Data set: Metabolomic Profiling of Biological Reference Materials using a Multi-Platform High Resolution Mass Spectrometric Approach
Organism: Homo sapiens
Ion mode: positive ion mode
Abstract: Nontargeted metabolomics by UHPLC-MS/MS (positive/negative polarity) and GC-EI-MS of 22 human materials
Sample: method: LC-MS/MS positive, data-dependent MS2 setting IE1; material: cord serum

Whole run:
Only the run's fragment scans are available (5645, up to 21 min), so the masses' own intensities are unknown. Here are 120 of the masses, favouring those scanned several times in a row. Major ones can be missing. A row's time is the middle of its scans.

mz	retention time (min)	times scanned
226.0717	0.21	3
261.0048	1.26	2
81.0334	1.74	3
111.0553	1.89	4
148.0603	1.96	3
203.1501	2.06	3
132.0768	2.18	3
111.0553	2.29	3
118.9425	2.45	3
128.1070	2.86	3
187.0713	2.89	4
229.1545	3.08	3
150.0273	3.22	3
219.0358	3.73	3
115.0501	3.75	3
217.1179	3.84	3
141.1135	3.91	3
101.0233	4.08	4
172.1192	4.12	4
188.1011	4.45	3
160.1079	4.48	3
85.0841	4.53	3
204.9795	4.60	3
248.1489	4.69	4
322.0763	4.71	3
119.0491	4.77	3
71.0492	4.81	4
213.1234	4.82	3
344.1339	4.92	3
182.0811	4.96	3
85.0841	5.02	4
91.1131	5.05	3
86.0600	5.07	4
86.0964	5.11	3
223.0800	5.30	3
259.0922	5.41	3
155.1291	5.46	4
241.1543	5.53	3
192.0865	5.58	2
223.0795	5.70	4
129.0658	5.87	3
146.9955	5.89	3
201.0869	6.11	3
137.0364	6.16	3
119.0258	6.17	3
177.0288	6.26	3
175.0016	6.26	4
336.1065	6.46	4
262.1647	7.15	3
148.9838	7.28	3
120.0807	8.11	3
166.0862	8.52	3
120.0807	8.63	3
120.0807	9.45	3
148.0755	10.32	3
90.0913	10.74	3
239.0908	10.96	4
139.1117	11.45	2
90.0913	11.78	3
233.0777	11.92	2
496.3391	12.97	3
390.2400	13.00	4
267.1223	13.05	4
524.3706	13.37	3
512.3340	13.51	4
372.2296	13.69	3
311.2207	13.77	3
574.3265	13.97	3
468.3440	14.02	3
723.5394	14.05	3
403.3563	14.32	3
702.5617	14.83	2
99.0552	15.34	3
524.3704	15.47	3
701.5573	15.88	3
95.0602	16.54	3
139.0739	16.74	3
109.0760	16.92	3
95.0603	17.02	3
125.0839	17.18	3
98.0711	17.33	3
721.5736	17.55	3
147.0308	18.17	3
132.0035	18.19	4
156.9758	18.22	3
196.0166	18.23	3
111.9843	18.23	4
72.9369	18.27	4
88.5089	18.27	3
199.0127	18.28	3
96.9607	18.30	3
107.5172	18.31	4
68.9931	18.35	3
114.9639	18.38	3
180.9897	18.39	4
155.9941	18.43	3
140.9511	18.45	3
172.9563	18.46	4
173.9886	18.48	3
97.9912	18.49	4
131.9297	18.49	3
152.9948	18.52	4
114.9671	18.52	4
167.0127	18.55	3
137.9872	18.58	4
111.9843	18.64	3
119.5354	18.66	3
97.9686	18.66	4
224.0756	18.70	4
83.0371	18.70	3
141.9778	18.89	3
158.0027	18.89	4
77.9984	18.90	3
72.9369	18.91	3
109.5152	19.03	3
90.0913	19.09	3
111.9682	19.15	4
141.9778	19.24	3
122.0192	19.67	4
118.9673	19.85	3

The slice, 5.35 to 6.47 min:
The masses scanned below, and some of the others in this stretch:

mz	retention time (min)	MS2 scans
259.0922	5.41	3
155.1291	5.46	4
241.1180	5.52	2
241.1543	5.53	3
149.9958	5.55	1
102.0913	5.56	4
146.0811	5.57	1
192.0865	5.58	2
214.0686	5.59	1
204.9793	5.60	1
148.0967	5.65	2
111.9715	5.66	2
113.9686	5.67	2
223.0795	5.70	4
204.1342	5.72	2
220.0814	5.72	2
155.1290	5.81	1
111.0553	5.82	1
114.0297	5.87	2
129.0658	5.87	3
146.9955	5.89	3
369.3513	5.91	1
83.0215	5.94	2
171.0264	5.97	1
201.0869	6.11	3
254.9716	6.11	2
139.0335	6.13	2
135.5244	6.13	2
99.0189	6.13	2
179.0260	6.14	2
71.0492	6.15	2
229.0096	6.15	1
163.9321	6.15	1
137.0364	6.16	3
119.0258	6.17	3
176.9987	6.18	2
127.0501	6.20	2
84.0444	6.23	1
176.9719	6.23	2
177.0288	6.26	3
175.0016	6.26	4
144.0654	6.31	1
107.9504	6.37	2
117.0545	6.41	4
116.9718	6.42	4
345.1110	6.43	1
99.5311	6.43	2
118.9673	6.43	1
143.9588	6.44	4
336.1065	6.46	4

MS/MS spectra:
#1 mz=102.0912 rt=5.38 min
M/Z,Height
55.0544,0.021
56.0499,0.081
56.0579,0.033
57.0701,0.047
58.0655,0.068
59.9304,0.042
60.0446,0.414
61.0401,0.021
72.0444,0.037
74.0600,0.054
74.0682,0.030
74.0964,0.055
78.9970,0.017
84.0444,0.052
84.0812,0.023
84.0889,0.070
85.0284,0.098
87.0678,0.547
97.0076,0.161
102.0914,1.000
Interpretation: Ion formula C5H12NO+; adduct and structure open.
Annotated peaks: 56.0499 = C3H6N+; 57.0701 = C4H9+; 58.0655 = C3H8N+; 60.0446 = C2H6NO+; 72.0444 = C3H6NO+; 74.0600 = C3H8NO+; 74.0964 = C4H12N+; 84.0812 = C5H10N+; 102.0914 = precursor

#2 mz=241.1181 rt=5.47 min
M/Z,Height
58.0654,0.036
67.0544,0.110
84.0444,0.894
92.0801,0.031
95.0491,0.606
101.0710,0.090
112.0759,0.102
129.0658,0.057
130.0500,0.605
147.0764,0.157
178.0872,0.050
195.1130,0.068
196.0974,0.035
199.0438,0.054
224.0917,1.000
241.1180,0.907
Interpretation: C11H16N2O4, [M+H]+: N(C(=O)C=CC=CC)C(CCC(N)=O)C(=O)O or an isomer (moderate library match).
Annotated peaks: 67.0544 = C5H7+; 84.0444 = C4H6NO+; 95.0491 = C6H7O+; 101.0710 = C4H9N2O+; 112.0759 = C6H10NO+; 129.0658 = C5H9N2O2+; 130.0500 = C5H8NO3+; 147.0764 = C5H11N2O3+; 195.1130 = C10H15N2O2+; 196.0974 = C10H14NO3+; 224.0917 = C11H14NO4+; 241.1180 = precursor

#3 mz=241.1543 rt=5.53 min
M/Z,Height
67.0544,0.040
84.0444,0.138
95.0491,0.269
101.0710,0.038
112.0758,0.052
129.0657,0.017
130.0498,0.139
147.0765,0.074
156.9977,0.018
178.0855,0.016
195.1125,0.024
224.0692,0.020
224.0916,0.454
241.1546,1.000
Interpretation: Tentative composition C12H21N2O3+. A better scan would help confirm this.
Annotated peaks: 67.0544 = C5H7+; 84.0444 = C4H6NO+; 95.0491 = C6H7O+; 101.0710 = C4H9N2O+; 112.0758 = C6H10NO+; 130.0498 = C5H8NO3+; 147.0765 = C5H11N2O3+; 195.1125 = C10H15N2O2+; 241.1546 = precursor

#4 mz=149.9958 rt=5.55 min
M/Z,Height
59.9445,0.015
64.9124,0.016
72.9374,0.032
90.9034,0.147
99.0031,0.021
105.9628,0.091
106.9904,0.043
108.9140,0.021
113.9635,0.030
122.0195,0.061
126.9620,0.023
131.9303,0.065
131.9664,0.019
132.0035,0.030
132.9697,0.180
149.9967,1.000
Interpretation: Reads as inorganic or metal-containing ion.

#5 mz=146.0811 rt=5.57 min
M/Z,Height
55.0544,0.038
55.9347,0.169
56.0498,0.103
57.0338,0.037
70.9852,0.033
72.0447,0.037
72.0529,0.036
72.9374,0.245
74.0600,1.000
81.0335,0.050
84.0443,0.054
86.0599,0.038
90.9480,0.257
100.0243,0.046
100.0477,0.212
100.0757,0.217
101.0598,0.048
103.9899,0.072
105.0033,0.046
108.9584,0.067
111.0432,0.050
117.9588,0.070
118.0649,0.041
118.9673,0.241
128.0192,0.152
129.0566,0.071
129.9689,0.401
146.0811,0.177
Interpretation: Ion formula C6H12NO3+; adduct and structure open.

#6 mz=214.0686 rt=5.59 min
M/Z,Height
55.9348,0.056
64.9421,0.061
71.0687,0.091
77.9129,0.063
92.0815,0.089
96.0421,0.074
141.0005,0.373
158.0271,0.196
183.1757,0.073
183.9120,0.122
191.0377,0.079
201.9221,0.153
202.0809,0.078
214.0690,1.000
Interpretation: Ion formula C7H13NNaO5+; adduct and structure open. Another ion of the same compound would help confirm this.

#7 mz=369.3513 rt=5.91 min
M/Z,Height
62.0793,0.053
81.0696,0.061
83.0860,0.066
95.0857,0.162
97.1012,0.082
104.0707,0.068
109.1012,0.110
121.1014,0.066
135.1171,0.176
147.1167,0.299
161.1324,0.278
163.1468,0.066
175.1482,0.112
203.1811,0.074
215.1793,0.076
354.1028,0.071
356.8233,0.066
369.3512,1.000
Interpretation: Tentatively 5-beta-cholestan-3-beta,6-beta-diol, CC(C)CCCC(C)C1CCC2C3CC(O)C4CC(O)CCC4(C)C3CCC12C or a related isomer (C27H48O2, [M+H-2H2O]+). Likely class: Steroids and steroid derivatives.
Annotated peaks: 81.0696 = C6H9+; 83.0860 = C6H11+; 95.0857 = C7H11+; 97.1012 = C7H13+; 109.1012 = C8H13+; 121.1014 = C9H13+; 135.1171 = C10H15+; 147.1167 = C11H15+; 161.1324 = C12H17+; 175.1482 = C13H19+; 215.1793 = C16H23+; 369.3512 = precursor

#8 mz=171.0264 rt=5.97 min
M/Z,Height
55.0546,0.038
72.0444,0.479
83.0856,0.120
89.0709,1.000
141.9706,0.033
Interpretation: Tentative composition C5H8NaO5+. Another ion of the same compound would help confirm this.

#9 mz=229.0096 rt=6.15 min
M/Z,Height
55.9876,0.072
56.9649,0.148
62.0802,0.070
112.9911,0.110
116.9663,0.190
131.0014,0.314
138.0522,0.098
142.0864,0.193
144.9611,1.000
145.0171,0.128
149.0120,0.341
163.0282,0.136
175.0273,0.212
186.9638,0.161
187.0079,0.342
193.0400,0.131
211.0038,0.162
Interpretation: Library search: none. No formula scored well. Losses from the precursor: C3H6 to 186.9638.

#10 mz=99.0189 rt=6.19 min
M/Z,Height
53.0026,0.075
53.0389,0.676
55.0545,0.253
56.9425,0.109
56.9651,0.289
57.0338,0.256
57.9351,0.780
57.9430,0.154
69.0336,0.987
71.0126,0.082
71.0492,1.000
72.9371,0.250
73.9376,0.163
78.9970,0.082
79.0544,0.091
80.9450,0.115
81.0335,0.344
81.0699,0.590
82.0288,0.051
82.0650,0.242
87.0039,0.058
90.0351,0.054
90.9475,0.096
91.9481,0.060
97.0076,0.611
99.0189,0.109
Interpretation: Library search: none. No formula scored well. By mass alone: 71.0126 C3H3O2+.

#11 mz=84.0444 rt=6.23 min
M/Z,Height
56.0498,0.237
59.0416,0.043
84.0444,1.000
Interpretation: C4H6NO+; most likely C4H5NO as [M+H]+. No structure assigned. A better scan would help confirm this.
Annotated peaks: 56.0498 = C3H6N+; 84.0444 = precursor

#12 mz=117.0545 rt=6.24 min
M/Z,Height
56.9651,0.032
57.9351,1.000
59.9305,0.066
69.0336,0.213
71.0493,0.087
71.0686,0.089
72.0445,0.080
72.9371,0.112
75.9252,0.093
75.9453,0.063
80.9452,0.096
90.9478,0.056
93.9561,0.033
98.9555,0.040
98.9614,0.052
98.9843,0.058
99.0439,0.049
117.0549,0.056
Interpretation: C5H9O3+; most likely C5H8O3 as [M+H]+. No structure assigned.

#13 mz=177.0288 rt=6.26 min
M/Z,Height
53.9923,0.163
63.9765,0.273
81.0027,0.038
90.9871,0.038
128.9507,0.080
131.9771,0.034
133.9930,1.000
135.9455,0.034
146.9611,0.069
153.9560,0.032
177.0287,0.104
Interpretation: Reads as inorganic or metal-containing ion.

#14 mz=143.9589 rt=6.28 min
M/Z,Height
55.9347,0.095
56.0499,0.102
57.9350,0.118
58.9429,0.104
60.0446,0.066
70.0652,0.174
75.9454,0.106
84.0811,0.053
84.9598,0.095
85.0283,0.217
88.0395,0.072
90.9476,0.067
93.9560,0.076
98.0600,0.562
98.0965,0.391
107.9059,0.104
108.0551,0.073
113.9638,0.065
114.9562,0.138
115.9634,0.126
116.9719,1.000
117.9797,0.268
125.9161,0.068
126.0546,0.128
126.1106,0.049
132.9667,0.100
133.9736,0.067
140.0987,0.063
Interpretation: Reads as inorganic or metal-containing ion.

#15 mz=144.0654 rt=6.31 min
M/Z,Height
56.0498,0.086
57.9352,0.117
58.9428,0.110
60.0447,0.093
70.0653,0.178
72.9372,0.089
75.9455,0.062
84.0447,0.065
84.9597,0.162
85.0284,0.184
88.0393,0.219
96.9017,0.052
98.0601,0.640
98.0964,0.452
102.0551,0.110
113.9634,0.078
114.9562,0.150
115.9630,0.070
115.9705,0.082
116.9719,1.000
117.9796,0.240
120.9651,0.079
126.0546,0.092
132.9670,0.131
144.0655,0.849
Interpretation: Ion formula C6H10NO3+; adduct and structure open.

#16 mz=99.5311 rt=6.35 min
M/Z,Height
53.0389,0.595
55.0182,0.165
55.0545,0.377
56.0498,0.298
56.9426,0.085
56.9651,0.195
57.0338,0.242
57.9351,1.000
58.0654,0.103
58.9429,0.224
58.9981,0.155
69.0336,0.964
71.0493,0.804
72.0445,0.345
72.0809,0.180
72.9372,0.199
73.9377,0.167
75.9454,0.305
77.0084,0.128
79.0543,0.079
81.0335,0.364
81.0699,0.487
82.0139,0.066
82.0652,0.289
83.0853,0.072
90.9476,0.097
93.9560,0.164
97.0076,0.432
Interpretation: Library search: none. No formula scored well.

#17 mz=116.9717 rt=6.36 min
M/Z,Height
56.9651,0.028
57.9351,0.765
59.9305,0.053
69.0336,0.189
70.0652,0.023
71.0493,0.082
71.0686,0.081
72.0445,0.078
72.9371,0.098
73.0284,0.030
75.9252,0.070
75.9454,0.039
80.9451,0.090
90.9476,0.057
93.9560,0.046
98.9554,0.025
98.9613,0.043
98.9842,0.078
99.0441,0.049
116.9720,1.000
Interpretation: Reads as inorganic or metal-containing ion.

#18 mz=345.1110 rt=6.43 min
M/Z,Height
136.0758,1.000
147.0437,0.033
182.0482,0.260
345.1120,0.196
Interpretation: C14H21N2O6S+; most likely C14H20N2O6S as [M+H]+. No structure assigned. Likely class: Carboxylic acids and derivatives.
Annotated peaks: 136.0758 = C8H10NO+; 182.0482 = C5H12NO4S+; 345.1120 = precursor
Possible structures for C14H20N2O6S [M+H]+ (probability): CS(=O)(=O)CCC(NC(=O)C(N)Cc1ccc(O)cc1)C(=O)O (in silico): 20%; other: 80%

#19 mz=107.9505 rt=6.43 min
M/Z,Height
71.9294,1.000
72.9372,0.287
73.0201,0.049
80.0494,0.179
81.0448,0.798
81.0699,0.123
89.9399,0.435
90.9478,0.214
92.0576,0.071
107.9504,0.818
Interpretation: Reads as inorganic or metal-containing ion.

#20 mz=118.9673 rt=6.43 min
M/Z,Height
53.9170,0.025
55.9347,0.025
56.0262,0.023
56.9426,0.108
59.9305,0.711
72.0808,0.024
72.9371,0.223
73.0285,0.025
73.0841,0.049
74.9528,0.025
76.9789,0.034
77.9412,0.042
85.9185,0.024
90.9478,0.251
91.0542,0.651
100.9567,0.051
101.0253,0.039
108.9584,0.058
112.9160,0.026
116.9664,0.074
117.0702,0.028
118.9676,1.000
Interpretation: Reads as inorganic or metal-containing ion.

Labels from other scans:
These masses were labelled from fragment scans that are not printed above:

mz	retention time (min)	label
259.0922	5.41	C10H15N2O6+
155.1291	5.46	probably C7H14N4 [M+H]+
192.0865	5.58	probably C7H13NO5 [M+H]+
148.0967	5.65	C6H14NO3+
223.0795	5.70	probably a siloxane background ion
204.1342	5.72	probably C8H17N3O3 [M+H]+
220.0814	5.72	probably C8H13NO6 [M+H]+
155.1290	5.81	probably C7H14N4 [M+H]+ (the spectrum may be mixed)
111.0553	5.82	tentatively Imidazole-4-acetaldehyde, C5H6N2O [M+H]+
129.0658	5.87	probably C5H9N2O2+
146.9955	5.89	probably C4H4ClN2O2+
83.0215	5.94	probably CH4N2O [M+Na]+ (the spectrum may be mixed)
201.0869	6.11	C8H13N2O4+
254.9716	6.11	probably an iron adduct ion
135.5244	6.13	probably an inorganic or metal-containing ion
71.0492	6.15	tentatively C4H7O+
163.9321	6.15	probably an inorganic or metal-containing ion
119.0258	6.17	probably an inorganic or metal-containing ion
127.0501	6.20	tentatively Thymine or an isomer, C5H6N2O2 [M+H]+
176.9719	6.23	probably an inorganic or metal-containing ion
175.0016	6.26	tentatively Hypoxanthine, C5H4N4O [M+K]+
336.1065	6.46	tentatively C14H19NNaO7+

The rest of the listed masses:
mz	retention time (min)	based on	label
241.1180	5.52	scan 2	tentatively CC=CC=CC(=O)NC(CCC(N)=O)C(=O)O or an isomer, C11H16N2O4 [M+H]+
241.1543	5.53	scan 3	tentatively C12H21N2O3+
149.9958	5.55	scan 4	probably an inorganic or metal-containing ion
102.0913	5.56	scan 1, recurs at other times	C5H12NO+ (perhaps background, or a peak's tail)
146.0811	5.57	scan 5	probably C6H12NO3+
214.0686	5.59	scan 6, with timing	probably [M+Na]+ of the molecule that gives 192.0865 (C7H13NO5)
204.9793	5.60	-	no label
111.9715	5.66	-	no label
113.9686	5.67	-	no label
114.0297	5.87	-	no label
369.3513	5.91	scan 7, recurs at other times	tentatively 5-beta-cholestan-3-beta,6-beta-diol or an isomer, C27H48O2 [M+H-2H2O]+ (perhaps background, or a peak's tail)
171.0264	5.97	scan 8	tentatively C5H8NaO5+
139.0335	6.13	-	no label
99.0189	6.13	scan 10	no label
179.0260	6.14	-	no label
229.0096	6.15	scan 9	no label
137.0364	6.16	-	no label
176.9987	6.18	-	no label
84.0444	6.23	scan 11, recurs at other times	probably C4H5NO [M+H]+ (perhaps background, or a peak's tail)
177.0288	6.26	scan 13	probably an inorganic or metal-containing ion
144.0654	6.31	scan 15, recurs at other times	probably C6H10NO3+ (perhaps background, or a peak's tail)
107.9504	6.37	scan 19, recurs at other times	probably an inorganic or metal-containing ion (perhaps background, or a peak's tail)
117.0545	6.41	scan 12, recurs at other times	probably C5H8O3 [M+H]+ (perhaps background, or a peak's tail)
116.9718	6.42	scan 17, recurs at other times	probably an inorganic or metal-containing ion (perhaps background, or a peak's tail)
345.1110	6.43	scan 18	probably C14H20N2O6S [M+H]+
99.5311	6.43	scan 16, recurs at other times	no label (perhaps background, or a peak's tail)
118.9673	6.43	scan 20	probably an inorganic or metal-containing ion
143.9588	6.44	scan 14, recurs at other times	probably an inorganic or metal-containing ion (perhaps background, or a peak's tail)

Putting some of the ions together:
- At 5.58 min, 2 masses probably come from one molecule, C7H13NO5: 192.0865 [M+H]+ and 214.0686 [M+Na]+.